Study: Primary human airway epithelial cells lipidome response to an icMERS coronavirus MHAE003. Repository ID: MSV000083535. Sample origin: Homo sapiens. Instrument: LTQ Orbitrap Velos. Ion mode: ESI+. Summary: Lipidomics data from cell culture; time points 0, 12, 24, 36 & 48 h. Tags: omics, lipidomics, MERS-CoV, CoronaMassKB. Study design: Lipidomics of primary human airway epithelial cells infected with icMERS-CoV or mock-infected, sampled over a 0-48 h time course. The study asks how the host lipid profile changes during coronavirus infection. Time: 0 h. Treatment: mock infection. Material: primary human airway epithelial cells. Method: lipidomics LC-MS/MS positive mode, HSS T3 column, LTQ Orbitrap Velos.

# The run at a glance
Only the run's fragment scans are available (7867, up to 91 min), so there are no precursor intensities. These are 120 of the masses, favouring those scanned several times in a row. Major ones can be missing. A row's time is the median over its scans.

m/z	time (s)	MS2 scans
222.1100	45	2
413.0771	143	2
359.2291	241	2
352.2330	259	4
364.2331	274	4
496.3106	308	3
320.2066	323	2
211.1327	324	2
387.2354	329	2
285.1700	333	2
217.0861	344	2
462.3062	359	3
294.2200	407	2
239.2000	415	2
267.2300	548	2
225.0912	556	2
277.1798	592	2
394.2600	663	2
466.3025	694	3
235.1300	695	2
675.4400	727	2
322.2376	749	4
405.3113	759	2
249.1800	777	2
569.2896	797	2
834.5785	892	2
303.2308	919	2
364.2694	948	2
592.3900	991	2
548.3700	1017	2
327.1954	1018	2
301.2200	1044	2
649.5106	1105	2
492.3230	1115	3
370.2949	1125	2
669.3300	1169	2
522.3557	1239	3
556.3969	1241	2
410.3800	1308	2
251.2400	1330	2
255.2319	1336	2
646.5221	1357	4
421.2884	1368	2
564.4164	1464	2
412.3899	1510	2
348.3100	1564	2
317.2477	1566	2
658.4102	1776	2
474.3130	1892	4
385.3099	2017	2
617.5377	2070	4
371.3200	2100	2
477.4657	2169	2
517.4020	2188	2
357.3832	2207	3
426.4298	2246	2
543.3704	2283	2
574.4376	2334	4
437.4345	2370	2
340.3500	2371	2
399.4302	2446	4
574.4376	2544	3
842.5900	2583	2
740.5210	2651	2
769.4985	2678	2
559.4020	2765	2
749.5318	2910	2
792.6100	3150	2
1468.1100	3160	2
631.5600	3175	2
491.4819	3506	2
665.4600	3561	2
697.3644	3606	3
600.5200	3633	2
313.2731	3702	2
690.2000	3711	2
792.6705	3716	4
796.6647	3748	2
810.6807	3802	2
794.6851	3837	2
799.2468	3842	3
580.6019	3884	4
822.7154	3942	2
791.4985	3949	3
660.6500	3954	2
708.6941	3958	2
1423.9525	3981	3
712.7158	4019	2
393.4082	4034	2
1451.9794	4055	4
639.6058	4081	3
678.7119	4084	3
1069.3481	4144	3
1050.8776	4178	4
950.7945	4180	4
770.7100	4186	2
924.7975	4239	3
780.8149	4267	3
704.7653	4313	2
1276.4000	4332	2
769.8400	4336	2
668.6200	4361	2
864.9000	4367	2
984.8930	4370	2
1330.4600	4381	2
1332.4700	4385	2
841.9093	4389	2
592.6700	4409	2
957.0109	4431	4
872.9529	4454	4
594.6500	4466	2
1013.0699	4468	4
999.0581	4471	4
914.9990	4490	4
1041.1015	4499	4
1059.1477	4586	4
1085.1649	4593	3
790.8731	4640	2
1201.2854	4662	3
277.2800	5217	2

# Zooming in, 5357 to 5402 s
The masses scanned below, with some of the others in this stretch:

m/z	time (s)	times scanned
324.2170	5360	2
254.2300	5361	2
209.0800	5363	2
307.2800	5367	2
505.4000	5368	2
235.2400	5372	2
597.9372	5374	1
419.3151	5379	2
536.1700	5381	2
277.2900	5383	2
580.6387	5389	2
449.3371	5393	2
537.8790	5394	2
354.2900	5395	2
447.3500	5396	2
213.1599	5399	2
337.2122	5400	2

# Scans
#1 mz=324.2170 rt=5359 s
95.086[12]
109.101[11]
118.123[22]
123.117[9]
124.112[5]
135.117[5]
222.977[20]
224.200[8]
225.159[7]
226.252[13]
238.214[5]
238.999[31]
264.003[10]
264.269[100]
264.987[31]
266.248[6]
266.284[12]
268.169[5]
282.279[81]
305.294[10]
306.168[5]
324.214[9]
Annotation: By mass alone: 124.112 C8H14N+, 123.117 C9H15+, 118.123 C6H16NO+, 109.101 C8H13+, 95.086 C7H11+. Formula: undetermined. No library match.

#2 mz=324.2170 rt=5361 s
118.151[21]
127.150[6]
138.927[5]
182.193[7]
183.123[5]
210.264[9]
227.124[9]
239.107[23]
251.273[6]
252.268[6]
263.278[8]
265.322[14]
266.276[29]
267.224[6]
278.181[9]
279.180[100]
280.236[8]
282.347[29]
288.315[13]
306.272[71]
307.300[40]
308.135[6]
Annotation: Best ion formula, uncertain: C18H30NO4+. Some main peaks are unassigned, so the spectrum may be mixed.

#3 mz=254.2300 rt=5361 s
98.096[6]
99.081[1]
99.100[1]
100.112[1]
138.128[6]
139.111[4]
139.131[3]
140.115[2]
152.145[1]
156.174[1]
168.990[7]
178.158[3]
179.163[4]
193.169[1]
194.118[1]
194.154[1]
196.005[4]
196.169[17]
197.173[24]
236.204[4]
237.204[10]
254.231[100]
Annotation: Best ion formula, uncertain: C15H29N2O+. What was isolated is the M+1 isotope of that ion.

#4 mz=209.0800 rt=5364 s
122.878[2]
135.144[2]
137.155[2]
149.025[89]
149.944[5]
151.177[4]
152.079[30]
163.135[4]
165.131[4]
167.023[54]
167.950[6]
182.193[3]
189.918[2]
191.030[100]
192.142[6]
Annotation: Best ion formula, uncertain: C11H13O4+. This scan alone may not settle the call. Some main peaks are unassigned, so the spectrum may be mixed.

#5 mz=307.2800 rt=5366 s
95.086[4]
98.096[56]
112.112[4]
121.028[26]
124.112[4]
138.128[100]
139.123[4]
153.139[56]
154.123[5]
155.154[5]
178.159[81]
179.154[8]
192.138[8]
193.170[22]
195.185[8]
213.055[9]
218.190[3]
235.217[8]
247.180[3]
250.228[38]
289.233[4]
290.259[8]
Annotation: By mass alone: 98.096 C6H12N+. Formula: undetermined. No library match.

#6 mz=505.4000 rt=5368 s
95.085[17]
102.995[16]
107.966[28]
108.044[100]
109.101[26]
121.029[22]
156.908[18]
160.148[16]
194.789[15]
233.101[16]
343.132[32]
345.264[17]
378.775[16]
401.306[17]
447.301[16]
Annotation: By mass alone: 109.101 C8H13+, 95.085 C7H11+. Formula: undetermined. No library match.

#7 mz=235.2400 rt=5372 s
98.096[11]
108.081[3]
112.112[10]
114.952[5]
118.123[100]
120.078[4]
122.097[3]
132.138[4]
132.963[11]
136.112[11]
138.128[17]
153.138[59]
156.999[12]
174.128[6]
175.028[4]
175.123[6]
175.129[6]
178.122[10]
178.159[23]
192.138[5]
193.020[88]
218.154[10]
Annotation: The ion at 118.123 would be the monomer if this is a proton-bound dimer. Formula: undetermined. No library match.

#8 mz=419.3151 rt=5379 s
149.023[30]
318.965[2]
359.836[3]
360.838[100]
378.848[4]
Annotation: Likely formula C26H42O4 ([M+H]+, ion C26H43O4+). Some main peaks are unassigned, so the spectrum may be mixed.

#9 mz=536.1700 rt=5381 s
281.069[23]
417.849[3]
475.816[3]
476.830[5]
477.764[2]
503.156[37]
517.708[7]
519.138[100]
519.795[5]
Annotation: Reads as siloxane background ion. This scan alone may not settle the call. Confidence 0.93.

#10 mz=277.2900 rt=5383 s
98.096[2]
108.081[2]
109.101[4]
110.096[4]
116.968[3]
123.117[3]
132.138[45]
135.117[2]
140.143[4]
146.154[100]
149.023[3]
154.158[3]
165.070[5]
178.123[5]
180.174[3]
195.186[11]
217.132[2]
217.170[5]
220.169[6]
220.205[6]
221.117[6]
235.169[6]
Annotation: Formula: undetermined. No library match.

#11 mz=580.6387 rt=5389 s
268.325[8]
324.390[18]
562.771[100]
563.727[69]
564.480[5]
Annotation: Best ion formula, uncertain: C39H82NO+.

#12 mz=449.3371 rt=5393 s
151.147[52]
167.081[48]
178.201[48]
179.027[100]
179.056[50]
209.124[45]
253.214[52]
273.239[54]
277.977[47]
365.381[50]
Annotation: Best ion formula, uncertain: C26H45N2O4+. This scan alone may not settle the call.

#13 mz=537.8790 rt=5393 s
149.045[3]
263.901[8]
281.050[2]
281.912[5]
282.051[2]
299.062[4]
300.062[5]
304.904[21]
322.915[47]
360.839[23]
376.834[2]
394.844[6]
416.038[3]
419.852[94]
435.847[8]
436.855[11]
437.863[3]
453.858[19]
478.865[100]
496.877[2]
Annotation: Reads as inorganic or metal-containing ion. Confidence 0.80.

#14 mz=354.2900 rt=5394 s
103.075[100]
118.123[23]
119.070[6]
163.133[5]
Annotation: By mass alone: 119.070 C5H11O3+, 118.123 C6H16NO+. Formula: undetermined. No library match.

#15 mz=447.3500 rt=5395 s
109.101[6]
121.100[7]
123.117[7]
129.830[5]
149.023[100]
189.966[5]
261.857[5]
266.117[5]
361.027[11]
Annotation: By mass alone: 123.117 C9H15+, 109.101 C8H13+. Ranked ion formulas (unconfirmed): C25H51O4S+, score 0.21. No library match.

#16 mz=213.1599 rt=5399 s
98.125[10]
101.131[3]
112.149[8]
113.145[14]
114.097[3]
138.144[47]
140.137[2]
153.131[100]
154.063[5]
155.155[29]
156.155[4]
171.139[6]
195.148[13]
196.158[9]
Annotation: Ion formula C11H21N2O2+; adduct and structure open. This scan alone may not settle the call. Some main peaks are unassigned, so the spectrum may be mixed.

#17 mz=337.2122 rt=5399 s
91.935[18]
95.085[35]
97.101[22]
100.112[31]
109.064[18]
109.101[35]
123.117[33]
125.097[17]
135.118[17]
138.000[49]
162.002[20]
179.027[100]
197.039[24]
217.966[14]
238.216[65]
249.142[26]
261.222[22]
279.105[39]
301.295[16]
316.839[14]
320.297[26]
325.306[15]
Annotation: By mass alone: 123.117 C9H15+, 109.101 C8H13+, 100.112 C6H14N+, 97.101 C7H13+, 95.085 C7H11+. Formula: undetermined. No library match.

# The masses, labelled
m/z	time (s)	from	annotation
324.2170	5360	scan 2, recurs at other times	tentatively C18H30NO4+ (the spectrum may be mixed) (perhaps background, or a peak's tail)
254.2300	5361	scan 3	perhaps an isotope peak of C15H29N2O+
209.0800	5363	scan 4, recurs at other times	tentatively C11H13O4+ (the spectrum may be mixed) (perhaps background, or a peak's tail)
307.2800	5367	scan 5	unknown
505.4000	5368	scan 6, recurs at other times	unknown (perhaps background, or a peak's tail)
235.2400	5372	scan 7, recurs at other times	unknown (perhaps background, or a peak's tail)
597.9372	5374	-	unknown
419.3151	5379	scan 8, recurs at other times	probably C26H42O4 [M+H]+ (the spectrum may be mixed) (perhaps background, or a peak's tail)
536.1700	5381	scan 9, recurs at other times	probably a siloxane background ion (perhaps background, or a peak's tail)
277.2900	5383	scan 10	unknown
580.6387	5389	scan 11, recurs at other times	tentatively C39H82NO+ (perhaps background, or a peak's tail)
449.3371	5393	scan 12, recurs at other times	tentatively C26H45N2O4+ (perhaps background, or a peak's tail)
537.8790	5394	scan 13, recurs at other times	probably an inorganic or metal-containing ion (perhaps background, or a peak's tail)
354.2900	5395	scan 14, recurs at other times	unknown (perhaps background, or a peak's tail)
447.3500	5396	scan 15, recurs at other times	unknown (perhaps background, or a peak's tail)
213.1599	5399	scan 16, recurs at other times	probably C11H21N2O2+ (the spectrum may be mixed) (perhaps background, or a peak's tail)
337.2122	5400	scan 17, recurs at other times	unknown (perhaps background, or a peak's tail)